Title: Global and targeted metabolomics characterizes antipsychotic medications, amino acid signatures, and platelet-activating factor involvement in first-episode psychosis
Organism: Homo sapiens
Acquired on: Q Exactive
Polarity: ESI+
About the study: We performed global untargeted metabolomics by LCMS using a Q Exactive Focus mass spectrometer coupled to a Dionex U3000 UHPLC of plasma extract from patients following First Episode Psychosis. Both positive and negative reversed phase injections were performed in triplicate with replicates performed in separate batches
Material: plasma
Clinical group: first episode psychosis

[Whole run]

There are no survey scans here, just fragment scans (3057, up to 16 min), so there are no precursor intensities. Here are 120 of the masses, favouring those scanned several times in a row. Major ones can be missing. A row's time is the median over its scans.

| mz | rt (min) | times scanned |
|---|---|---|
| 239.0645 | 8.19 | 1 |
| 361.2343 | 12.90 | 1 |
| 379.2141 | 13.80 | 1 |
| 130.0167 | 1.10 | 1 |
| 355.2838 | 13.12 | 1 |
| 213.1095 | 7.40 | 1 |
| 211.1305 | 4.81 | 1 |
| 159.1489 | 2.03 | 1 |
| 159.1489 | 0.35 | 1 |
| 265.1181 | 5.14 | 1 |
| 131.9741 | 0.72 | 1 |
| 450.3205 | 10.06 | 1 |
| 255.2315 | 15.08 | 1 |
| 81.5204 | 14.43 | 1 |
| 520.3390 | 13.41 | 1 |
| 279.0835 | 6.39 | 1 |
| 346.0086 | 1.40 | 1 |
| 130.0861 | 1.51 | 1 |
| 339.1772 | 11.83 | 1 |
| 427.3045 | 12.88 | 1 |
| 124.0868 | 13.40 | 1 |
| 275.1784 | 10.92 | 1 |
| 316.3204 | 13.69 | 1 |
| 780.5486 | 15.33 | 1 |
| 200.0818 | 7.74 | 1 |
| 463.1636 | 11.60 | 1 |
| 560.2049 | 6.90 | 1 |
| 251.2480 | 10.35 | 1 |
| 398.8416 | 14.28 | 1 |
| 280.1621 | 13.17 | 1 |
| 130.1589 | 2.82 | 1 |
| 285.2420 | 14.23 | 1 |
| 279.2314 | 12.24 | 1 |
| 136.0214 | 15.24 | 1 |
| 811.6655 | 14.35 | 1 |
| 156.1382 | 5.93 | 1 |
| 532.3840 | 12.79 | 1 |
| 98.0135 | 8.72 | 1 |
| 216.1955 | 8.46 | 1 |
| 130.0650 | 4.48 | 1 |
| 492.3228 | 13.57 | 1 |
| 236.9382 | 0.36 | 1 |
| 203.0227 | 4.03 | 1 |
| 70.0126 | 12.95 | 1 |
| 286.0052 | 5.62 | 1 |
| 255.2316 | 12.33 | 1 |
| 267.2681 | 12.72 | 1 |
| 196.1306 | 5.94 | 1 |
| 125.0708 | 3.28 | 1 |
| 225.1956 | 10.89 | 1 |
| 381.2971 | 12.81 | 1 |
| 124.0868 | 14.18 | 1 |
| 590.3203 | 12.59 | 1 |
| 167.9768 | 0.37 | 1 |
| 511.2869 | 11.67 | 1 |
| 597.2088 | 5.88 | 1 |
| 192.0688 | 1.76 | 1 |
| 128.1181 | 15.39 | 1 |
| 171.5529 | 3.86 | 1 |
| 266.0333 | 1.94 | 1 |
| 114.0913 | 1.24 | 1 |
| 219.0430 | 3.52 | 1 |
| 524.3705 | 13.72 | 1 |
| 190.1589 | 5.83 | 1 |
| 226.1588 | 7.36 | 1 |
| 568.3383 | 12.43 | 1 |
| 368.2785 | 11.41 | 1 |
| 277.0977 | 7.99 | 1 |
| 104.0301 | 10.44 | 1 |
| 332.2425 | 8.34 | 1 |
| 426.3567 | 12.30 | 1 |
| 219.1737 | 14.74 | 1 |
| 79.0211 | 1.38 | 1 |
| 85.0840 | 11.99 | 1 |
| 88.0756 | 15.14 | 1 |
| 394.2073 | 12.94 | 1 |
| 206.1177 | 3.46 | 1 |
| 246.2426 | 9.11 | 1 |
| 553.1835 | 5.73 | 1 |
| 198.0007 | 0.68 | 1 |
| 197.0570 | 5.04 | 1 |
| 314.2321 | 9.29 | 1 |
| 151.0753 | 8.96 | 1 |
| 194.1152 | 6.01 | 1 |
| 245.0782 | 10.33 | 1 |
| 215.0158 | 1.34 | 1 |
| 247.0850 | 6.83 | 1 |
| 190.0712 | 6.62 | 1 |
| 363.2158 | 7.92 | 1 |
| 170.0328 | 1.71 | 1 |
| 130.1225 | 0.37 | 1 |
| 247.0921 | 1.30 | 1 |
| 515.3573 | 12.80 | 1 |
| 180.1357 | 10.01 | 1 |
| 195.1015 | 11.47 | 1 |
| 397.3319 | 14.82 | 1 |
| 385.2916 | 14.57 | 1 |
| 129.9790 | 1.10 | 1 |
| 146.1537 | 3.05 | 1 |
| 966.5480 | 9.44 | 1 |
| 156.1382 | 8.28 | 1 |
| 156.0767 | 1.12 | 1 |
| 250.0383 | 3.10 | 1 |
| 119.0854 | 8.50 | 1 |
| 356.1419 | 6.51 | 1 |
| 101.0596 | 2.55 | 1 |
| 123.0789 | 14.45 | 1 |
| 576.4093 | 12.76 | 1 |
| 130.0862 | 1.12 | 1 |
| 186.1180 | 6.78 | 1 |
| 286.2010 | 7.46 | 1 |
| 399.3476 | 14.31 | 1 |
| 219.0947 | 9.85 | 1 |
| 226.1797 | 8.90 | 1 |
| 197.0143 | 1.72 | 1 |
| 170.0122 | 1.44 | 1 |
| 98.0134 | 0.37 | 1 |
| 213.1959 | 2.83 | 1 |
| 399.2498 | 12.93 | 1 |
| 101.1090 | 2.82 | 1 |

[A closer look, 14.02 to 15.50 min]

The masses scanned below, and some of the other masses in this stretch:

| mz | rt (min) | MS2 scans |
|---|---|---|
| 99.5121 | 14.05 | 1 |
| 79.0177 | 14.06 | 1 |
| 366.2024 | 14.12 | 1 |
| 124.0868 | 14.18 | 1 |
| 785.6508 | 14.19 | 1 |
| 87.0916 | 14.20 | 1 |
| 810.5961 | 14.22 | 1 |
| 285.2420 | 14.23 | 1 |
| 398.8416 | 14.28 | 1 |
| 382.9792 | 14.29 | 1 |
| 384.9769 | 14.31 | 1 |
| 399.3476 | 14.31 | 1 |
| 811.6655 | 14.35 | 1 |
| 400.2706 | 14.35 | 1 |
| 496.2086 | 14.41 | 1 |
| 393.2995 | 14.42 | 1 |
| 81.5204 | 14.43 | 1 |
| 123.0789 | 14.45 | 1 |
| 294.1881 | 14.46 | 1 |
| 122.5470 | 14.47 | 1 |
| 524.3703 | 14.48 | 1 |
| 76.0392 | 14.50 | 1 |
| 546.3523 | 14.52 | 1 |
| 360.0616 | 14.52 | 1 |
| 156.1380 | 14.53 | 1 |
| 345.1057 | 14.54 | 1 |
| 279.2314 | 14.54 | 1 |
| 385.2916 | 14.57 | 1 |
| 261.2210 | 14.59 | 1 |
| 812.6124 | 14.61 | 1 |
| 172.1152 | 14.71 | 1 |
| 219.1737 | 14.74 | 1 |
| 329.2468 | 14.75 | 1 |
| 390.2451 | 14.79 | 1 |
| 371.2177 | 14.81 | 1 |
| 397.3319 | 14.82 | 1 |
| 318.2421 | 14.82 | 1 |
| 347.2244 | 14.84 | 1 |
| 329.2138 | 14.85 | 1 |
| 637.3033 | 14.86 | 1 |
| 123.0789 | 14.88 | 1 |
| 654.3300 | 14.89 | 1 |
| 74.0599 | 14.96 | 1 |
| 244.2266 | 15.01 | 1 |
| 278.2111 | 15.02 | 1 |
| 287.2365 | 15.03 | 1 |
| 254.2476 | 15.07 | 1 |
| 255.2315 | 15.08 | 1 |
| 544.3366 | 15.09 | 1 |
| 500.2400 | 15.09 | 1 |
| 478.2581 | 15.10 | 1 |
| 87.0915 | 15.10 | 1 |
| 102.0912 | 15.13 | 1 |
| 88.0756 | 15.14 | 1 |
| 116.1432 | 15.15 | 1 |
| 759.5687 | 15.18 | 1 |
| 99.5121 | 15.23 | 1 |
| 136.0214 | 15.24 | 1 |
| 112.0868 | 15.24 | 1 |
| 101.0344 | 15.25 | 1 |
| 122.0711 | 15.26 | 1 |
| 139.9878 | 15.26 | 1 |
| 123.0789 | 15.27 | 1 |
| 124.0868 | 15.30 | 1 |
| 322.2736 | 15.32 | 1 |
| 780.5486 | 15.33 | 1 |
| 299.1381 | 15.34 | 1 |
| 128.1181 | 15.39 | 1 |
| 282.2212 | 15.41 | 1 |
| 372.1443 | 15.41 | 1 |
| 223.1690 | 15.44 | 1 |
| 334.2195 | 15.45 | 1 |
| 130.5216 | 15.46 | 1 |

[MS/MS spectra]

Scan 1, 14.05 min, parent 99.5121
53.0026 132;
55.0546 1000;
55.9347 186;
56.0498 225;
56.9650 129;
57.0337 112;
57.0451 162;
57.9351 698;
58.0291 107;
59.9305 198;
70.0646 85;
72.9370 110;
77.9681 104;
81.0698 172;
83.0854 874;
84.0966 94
No confident formula. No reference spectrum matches.

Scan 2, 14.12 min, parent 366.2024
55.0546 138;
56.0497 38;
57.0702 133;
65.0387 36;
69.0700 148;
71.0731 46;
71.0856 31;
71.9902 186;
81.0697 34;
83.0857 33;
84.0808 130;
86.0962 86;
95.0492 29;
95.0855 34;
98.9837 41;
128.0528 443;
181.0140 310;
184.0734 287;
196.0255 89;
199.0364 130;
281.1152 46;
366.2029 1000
By mass alone: 95.0855 C7H11+, 95.0492 C6H7O+, 86.0962 C5H12N+, 84.0808 C5H10N+, 83.0857 C6H11+, 81.0697 C6H9+, 71.0856 C5H11+, 69.0700 C5H9+, 65.0387 C5H5+, 57.0702 C4H9+, 56.0497 C3H6N+, 55.0546 C4H7+. Commonly read as 84.0808 (lysine or pipecolate immonium), though other structures fit. No confident formula. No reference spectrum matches.

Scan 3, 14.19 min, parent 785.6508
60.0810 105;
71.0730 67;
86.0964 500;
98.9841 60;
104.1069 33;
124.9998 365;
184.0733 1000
SM 40:2;O2, C45H89N2O6P, [M+H]+; sphingomyelin by its class-specific fragments.
Annotated peaks:
  184.0733 = C5H15NO4P+
  124.9998 = C2H6O4P+
  98.9841 = H4O4P+
  86.0964 = C5H12N+
  60.0810 = C3H10N+

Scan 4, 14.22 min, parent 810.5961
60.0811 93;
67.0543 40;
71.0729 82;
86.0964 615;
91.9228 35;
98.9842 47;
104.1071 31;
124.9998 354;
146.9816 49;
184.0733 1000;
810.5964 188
Ion C46H85NO8P+, likely [M+H]+ of C46H84NO8P; structure open. Estimated probability 0.94.
Annotated peaks:
  810.5964 = precursor
  184.0733 = C5H15NO4P+
  124.9998 = C2H6O4P+
  98.9842 = H4O4P+
  86.0964 = C5H12N+
  60.0811 = C3H10N+

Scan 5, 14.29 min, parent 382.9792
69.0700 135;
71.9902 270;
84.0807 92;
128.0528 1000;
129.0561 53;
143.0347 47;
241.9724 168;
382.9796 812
By mass alone: 84.0807 C5H10N+, 69.0700 C5H9+. No confident formula. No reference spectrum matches.

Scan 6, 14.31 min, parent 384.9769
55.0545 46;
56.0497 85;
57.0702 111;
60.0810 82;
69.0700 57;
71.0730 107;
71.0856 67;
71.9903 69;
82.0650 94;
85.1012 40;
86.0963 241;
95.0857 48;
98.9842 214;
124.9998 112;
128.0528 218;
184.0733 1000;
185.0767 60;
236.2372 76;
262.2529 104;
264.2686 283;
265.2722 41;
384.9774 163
By mass alone: 86.0963 C5H12N+, 82.0650 C5H8N+, 71.0856 C5H11+, 69.0700 C5H9+, 60.0810 C3H10N+, 57.0702 C4H9+, 56.0497 C3H6N+. No confident formula. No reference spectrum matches.

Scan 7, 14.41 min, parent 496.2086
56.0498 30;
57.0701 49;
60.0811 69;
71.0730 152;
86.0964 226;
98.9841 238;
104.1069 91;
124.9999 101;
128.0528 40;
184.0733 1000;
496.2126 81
By mass alone: 104.1069 C5H14NO+, 86.0964 C5H12N+, 60.0811 C3H10N+. No confident formula. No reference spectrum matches.

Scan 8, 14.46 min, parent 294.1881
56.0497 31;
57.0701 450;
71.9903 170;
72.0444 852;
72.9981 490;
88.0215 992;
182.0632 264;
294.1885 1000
Ion C17H28NOS+, likely [M+H]+ of C17H27NOS; structure open. Estimated probability 0.99.
Ranked candidates for C17H27NOS [M+H]+:
  0.05 CN(C)C(=S)Oc1ccc(C(C)(C)CC(C)(C)C)cc1 (in silico)
  0.04 CN(C)C(=S)Oc1ccc(C(C)(C)C)cc1C(C)(C)C (in silico)
  0.03 O-(3,5-ditert-butylphenyl) N,N-dimethylcarbamothioate, CN(C)C(=S)Oc1cc(C(C)(C)C)cc(C(C)(C)C)c1
  0.88 none of these
Annotated peaks:
  294.1885 = precursor
  182.0632 = C9H12NOS+ (loss of C8H16)
  88.0215 = C3H6NS+
  72.0444 = C3H6NO+
  71.9903 = C2H2NS+
  57.0701 = C4H9+

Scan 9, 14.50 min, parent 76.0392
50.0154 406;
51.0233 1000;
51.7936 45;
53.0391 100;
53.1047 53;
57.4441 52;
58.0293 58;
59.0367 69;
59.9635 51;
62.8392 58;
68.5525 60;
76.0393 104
The ion is C2H6NO2+. Some main peaks are unassigned, so the spectrum may be mixed.

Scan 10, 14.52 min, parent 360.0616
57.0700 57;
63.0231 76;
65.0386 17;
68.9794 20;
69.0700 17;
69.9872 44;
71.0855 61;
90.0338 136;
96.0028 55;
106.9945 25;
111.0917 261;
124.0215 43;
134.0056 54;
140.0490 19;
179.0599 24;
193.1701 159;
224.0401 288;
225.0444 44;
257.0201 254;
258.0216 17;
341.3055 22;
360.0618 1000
Ion C20H14N3S2+, likely [M+H]+ of C20H13N3S2; structure open. Estimated probability 0.80.
Annotated peaks:
  360.0618 = precursor
  257.0201 = C13H9N2S2+ (loss of C7H5N)
  224.0401 = C13H8N2S+•
  179.0599 = C12H7N2+ (loss of C8H7NS2)
  140.0490 = C10H6N+
  134.0056 = C7H4NS+
  124.0215 = C6H6NS+
  96.0028 = C5H4S+•
  90.0338 = C6H4N+
  68.9794 = C3HS+
  65.0386 = C5H5+
  63.0231 = C5H3+

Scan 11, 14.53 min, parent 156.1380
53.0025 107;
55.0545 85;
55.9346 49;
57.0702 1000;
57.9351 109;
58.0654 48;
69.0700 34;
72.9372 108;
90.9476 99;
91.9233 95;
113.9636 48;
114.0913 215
Ion C9H18NO+, likely [M+H]+ of C9H17NO; structure open. Estimated probability 0.96.
Annotated peaks:
  114.0913 = C6H12NO+ (loss of C3H6)
  58.0654 = C3H8N+ (loss of C6H10O)
  57.0702 = C4H9+ (loss of C5H9NO)
  55.0545 = C4H7+ (loss of C5H11NO)
  53.0025 = C3HO+

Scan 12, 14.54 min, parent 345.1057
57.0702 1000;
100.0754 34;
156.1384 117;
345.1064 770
By mass alone: 57.0702 C4H9+. No confident formula. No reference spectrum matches.

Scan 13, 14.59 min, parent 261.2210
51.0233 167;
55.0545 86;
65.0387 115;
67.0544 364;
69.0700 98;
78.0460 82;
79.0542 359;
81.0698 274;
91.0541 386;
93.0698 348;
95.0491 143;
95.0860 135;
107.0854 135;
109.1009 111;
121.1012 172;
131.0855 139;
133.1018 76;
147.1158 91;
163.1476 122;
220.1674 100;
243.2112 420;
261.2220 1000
A weak lead: FA 18:3, C18H30O2, [M+H-H2O]+. Estimated probability 0.52.
Annotated peaks:
  261.2220 = precursor
  243.2112 = C18H27+ (loss of H2O)
  163.1476 = C12H19+ (loss of C6H10O)
  147.1158 = C11H15+ (loss of C7H14O)
  133.1018 = C10H13+ (loss of C8H16O)
  131.0855 = C10H11+ (loss of C8H18O)
  121.1012 = C9H13+ (loss of C9H16O)
  109.1009 = C8H13+ (loss of C10H16O)
  107.0854 = C8H11+ (loss of C10H18O)
  95.0860 = C7H11+ (loss of C11H18O)
  95.0491 = C6H7O+ (loss of C12H22)
  93.0698 = C7H9+ (loss of C11H20O)
  91.0541 = C7H7+ (loss of C11H22O)
  81.0698 = C6H9+ (loss of C12H20O)
  79.0542 = C6H7+ (loss of C12H22O)
  78.0460 = C6H6+•
  69.0700 = C5H9+ (loss of C13H20O)
  67.0544 = C5H7+ (loss of C13H22O)
  65.0387 = C5H5+ (loss of C13H24O)
  55.0545 = C4H7+
  51.0233 = C4H3+

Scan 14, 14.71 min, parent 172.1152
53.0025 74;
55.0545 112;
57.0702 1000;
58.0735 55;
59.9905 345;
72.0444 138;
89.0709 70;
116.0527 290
Ion C9H18NS+, likely [M+H]+ of C9H17NS; structure open. Estimated probability 0.97.
Ranked candidates for C9H17NS [M+H]+:
  0.15 CC(C)CCCCCN=C=S (in silico)
  0.09 1-isothiocyanato-2,4,4-trimethylpentane, CC(CN=C=S)CC(C)(C)C
  0.07 2-isothiocyanato-2,4,4-trimethylpentane, CC(C)(C)CC(C)(C)N=C=S
  0.69 none of these
Annotated peaks:
  116.0527 = C5H10NS+ (loss of C4H8)
  59.9905 = CH2NS+ (loss of C8H16)
  57.0702 = C4H9+ (loss of C5H9NS)
  55.0545 = C4H7+ (loss of C5H11NS)

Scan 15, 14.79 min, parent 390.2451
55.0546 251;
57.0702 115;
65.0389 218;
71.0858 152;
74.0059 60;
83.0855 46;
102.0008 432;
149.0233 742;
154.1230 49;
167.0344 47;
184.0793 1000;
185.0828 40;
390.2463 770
By mass alone: 71.0858 C5H11+, 65.0389 C5H5+, 57.0702 C4H9+, 55.0546 C4H7+. No confident formula. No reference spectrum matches.

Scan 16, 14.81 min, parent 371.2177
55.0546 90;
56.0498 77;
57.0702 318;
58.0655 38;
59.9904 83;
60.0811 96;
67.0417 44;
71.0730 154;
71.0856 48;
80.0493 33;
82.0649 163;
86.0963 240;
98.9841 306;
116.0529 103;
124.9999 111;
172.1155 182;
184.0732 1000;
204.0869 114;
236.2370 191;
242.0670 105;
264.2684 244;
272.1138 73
By mass alone: 86.0963 C5H12N+, 82.0649 C5H8N+, 60.0811 C3H10N+, 57.0702 C4H9+, 56.0498 C3H6N+, 55.0546 C4H7+. No confident formula. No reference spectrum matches.

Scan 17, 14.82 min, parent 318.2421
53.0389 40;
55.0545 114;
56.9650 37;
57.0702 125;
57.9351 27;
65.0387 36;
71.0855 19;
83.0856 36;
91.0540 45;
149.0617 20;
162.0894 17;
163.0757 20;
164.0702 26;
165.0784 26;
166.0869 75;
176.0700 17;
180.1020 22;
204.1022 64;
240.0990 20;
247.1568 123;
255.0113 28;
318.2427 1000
The ion is C20H32NO2+. Estimated probability 1.00.
Ranked candidates for C20H31NO2 [M+H]+:
  0.10 CCCc1c(CC=C(C)CC=CC(C)(C)C)[nH]c(=O)c(C)c1O
  0.90 none of these
Annotated peaks:
  318.2427 = precursor
  247.1568 = C15H21NO2+•
  204.1022 = C12H14NO2+ (loss of C8H18)
  180.1020 = C10H14NO2+ (loss of C10H18)
  176.0700 = C10H10NO2+ (loss of C10H22)
  166.0869 = C9H12NO2+ (loss of C11H20)
  165.0784 = C9H11NO2+•
  164.0702 = C9H10NO2+ (loss of C11H22)
  163.0757 = C10H11O2+ (loss of C10H21N)
  91.0540 = C7H7+
  83.0856 = C6H11+
  71.0855 = C5H11+
  65.0387 = C5H5+
  57.0702 = C4H9+
  55.0545 = C4H7+
  53.0389 = C4H5+

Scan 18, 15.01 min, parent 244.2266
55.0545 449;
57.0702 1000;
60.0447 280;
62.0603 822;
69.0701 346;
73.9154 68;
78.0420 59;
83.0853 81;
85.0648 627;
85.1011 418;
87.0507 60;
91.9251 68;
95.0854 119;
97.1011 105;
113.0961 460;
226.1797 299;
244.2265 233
Fragments are those of a N-acylethanolamine. Mass fits NAE 12:0, C14H29NO2, as [M+H]+.
Annotated peaks:
  244.2265 = precursor
  113.0961 = C7H13O+ (loss of C7H17NO)
  97.1011 = C7H13+ (loss of C7H17NO2)
  95.0854 = C7H11+
  85.1011 = C6H13+ (loss of C8H17NO2)
  85.0648 = C5H9O+ (loss of C9H21NO)
  83.0853 = C6H11+ (loss of C8H19NO2)
  69.0701 = C5H9+ (loss of C9H21NO2)
  62.0603 = C2H8NO+ (loss of C12H22O)
  60.0447 = C2H6NO+ (loss of C12H24O)
  57.0702 = C4H9+ (loss of C10H21NO2)
  55.0545 = C4H7+ (loss of C10H23NO2)

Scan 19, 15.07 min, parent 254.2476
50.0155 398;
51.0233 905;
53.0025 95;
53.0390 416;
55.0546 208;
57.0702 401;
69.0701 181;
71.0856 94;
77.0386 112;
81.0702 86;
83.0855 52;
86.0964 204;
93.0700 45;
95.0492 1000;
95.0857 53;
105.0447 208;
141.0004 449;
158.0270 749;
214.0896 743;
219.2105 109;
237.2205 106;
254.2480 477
Ion formula probably C16H32NO+. Estimated probability 0.70.
Annotated peaks:
  254.2480 = precursor
  237.2205 = C16H29O+ (loss of NH3)
  219.2105 = C16H27+ (loss of H2O + NH3)
  95.0857 = C7H11+ (loss of C9H21NO)
  95.0492 = C6H7O+
  93.0700 = C7H9+
  86.0964 = C5H12N+ (loss of C11H20O)
  83.0855 = C6H11+ (loss of C10H21NO)
  81.0702 = C6H9+ (loss of C10H23NO)
  77.0386 = C6H5+
  71.0856 = C5H11+ (loss of C11H21NO)
  69.0701 = C5H9+ (loss of C11H23NO)
  57.0702 = C4H9+ (loss of C12H23NO)
  55.0546 = C4H7+ (loss of C12H25NO)
  53.0390 = C4H5+
  53.0025 = C3HO+
  51.0233 = C4H3+
  50.0155 = C4H2+•

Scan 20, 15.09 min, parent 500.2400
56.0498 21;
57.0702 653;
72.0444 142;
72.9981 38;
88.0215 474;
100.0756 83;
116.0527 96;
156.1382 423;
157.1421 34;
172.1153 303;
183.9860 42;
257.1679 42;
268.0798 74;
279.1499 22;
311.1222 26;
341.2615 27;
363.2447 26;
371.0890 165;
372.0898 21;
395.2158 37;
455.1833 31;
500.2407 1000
By mass alone: 156.1382 C9H18NO+, 100.0756 C5H10NO+, 72.0444 C3H6NO+, 57.0702 C4H9+. No confident formula. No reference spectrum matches.

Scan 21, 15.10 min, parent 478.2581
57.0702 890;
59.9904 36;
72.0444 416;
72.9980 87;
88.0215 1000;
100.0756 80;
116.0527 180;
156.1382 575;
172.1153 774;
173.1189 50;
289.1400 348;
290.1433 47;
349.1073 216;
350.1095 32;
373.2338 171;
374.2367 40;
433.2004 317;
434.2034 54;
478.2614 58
Losses from the precursor: C2H7N to 433.2004. By mass alone: 156.1382 C9H18NO+, 100.0756 C5H10NO+, 72.0444 C3H6NO+, 57.0702 C4H9+. No confident formula. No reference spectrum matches.

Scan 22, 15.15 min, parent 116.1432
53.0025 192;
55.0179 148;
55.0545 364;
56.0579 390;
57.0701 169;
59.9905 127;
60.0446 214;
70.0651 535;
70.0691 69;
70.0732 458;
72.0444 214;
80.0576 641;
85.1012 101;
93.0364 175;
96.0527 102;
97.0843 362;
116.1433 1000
Losses from the precursor: CH5N to 85.1012, C3H9N to 57.0701. By mass alone: 85.1012 C6H13+, 57.0701 C4H9+. No confident formula. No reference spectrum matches.

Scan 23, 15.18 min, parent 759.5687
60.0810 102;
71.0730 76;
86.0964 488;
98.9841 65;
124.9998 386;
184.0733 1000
By mass alone: 86.0964 C5H12N+, 60.0810 C3H10N+. No confident formula. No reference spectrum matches.

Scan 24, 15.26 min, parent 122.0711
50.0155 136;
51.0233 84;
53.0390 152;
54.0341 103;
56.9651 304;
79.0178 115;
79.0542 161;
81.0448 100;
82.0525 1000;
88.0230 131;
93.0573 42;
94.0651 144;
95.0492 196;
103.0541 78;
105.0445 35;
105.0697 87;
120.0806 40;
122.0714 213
The ion is C6H8N3+. Estimated probability 0.99.
Annotated peaks:
  122.0714 = precursor
  81.0448 = C4H5N2+ (loss of C2H3N)
  54.0341 = C3H4N+ (loss of C3H4N2)
  53.0390 = C4H5+ (loss of C2H3N3)
  51.0233 = C4H3+ (loss of C2H5N3)
  50.0155 = C4H2+•

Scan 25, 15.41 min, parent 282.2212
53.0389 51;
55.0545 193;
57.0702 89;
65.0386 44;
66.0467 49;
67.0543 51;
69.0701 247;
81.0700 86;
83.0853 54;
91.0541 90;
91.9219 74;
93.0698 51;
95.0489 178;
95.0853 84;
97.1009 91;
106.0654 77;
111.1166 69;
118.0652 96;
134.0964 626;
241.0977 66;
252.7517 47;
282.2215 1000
[M+H]+ of C20H27N; best candidate, uncertain: DBDPA, CC(C)(C)c1ccc(Nc2ccc(C(C)(C)C)cc2)cc1. Estimated probability 0.62. Likely class: Benzene and substituted derivatives.
Ranked candidates for C20H27N [M+H]+:
  0.62 DBDPA, CC(C)(C)c1ccc(Nc2ccc(C(C)(C)C)cc2)cc1
  0.06 N-phenyl-4-(2,4,4-trimethylpentan-2-yl)aniline, CC(C)(C)CC(C)(C)c1ccc(Nc2ccccc2)cc1
  0.32 none of these
Annotated peaks:
  282.2215 = precursor
  134.0964 = C9H12N+ (loss of C11H16)
  118.0652 = C8H8N+ (loss of C12H20)
  111.1166 = C8H15+ (loss of C12H13N)
  106.0654 = C7H8N+ (loss of C13H20)
  97.1009 = C7H13+ (loss of C13H15N)
  95.0853 = C7H11+ (loss of C13H17N)
  93.0698 = C7H9+ (loss of C13H19N)
  91.0541 = C7H7+ (loss of C13H21N)
  83.0853 = C6H11+ (loss of C14H17N)
  81.0700 = C6H9+
  69.0701 = C5H9+
  67.0543 = C5H7+
  65.0386 = C5H5+
  57.0702 = C4H9+
  55.0545 = C4H7+
  53.0389 = C4H5+

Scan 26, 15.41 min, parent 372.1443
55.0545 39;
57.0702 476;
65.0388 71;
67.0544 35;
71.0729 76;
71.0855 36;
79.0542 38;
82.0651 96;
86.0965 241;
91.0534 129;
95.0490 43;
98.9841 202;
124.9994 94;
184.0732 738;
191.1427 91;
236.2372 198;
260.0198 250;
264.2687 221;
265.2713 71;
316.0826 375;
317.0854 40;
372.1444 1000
Losses from the precursor: C4H8 to 316.0826. By mass alone: 95.0490 C6H7O+, 86.0965 C5H12N+, 82.0651 C5H8N+, 79.0542 C6H7+, 65.0388 C5H5+, 57.0702 C4H9+, 55.0545 C4H7+. No confident formula. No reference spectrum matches.

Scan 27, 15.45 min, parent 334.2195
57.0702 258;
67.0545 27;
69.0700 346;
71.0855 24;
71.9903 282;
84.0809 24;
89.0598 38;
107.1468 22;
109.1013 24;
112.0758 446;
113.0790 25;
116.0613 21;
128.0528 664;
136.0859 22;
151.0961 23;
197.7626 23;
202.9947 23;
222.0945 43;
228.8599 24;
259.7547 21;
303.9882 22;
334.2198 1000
Tentative formulas, best first: C20H32NOS+, score 0.82. If right, neutral C20H31NOS, [M+H]+. Under C20H32NOS+: assigned ions: 222.0945 C12H16NOS+, 128.0528 C6H10NS+, 112.0758 C6H10NO+, 71.9903 C2H2NS+, 69.0700 C5H9+, 67.0545 C5H7+, 57.0702 C4H9+. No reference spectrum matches.

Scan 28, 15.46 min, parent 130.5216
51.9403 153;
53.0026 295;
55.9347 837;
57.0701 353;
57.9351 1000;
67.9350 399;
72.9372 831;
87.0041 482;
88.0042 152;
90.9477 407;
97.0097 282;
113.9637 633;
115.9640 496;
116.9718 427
Reads as inorganic or metal-containing ion. Estimated probability 0.80.

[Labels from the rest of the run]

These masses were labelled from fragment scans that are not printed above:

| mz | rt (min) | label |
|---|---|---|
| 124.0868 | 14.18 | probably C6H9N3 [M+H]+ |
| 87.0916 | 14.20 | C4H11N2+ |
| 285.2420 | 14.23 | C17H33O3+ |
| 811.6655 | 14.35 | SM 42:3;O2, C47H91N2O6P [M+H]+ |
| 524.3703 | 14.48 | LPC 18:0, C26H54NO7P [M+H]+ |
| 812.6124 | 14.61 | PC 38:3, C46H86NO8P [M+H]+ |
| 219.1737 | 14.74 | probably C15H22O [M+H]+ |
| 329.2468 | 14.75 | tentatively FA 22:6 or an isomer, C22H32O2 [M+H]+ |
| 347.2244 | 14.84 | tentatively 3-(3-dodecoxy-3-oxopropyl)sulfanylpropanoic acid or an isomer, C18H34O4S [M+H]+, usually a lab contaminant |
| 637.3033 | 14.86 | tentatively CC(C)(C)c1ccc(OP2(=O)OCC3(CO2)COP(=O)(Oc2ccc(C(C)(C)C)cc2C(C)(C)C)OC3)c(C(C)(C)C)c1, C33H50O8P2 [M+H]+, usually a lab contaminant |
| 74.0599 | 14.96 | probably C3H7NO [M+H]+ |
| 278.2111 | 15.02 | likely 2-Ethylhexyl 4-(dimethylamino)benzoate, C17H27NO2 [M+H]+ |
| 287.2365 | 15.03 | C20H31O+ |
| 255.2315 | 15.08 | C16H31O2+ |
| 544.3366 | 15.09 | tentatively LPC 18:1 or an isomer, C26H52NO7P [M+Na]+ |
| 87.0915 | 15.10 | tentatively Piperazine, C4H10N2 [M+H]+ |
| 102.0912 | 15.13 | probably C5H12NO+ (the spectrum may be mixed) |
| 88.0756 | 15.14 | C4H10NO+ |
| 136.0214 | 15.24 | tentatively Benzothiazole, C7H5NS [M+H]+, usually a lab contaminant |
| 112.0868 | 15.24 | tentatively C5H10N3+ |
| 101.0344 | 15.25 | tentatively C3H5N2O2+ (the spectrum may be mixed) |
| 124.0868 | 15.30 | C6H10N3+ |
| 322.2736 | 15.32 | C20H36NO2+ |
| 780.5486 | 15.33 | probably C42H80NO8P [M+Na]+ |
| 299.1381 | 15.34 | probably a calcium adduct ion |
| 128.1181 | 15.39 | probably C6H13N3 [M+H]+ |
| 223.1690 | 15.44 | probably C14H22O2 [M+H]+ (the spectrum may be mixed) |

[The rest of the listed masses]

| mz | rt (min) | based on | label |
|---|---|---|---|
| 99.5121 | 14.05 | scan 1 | unlabelled |
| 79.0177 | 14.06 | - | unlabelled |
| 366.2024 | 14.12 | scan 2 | unlabelled |
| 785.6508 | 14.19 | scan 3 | SM 40:2;O2, C45H89N2O6P [M+H]+ |
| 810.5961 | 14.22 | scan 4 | probably C46H84NO8P [M+H]+ |
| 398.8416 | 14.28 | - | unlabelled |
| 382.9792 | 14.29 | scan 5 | unlabelled |
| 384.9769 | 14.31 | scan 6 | unlabelled |
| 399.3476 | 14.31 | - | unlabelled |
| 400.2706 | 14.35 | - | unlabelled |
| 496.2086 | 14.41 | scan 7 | unlabelled |
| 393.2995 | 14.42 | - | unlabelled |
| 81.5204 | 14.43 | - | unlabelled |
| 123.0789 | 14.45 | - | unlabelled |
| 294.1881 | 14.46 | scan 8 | probably C17H27NOS [M+H]+ |
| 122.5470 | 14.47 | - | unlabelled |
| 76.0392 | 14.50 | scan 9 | probably C2H6NO2+ (the spectrum may be mixed) |
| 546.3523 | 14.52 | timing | probably [M+Na]+ of the molecule that gives 524.3703 (LPC 18:0) |
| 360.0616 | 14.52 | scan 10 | probably C20H13N3S2 [M+H]+ |
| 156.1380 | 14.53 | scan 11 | probably C9H17NO [M+H]+ |
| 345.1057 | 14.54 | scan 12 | unlabelled |
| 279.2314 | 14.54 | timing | probably [M+H]+ of the molecule that gives 261.2210 (tentatively FA 18:3) |
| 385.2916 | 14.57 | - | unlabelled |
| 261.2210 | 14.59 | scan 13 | tentatively FA 18:3, C18H30O2 [M+H-H2O]+ |
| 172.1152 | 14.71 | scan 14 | probably C9H17NS [M+H]+ |
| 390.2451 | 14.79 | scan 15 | unlabelled |
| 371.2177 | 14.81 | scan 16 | unlabelled |
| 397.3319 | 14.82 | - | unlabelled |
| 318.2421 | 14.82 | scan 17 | C20H32NO2+ |
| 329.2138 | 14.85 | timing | probably [M+H-H2O]+ of the molecule that gives 347.2244 (C18H34O4S), usually a lab contaminant |
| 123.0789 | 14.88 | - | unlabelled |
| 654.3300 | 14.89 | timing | probably [M+NH4]+ of the molecule that gives 637.3033 (C33H50O8P2), usually a lab contaminant |
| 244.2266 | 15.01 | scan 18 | NAE 12:0, C14H29NO2 [M+H]+ |
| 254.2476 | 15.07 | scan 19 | tentatively C16H32NO+ |
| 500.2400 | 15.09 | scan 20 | unlabelled |
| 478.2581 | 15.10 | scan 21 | unlabelled |
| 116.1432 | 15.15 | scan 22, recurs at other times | unlabelled (perhaps background, or a peak's tail) |
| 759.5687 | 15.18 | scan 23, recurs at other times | unlabelled (perhaps background, or a peak's tail) |
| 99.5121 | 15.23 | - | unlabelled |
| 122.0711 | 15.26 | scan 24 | C6H8N3+ |
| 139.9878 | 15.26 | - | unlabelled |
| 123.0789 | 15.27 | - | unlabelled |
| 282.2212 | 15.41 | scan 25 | tentatively DBDPA, C20H27N [M+H]+, usually a lab contaminant |
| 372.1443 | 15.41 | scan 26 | unlabelled |
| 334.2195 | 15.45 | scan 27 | unlabelled |
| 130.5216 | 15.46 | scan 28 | probably an inorganic or metal-containing ion |

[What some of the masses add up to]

- At 14.48 min, 2 masses probably come from one molecule, LPC 18:0 (C26H54NO7P): 524.3703 [M+H]+ and 546.3523 [M+Na]+.
- At 14.59 min, 2 masses probably come from one molecule, tentatively FA 18:3 (C18H30O2): 261.2210 [M+H-H2O]+ and 279.2314 [M+H]+.
- At 14.84 min, 2 masses probably come from one molecule, tentatively 3-(3-dodecoxy-3-oxopropyl)sulfanylpropanoic acid or an isomer (C18H34O4S), usually a lab contaminant: 347.2244 [M+H]+ and 329.2138 [M+H-H2O]+.
- At 14.86 min, 2 masses probably come from one molecule, tentatively CC(C)(C)c1ccc(OP2(=O)OCC3(CO2)COP(=O)(Oc2ccc(C(C)(C)C)cc2C(C)(C)C)OC3)c(C(C)(C)C)c1 (C33H50O8P2), usually a lab contaminant: 637.3033 [M+H]+ and 654.3300 [M+NH4]+.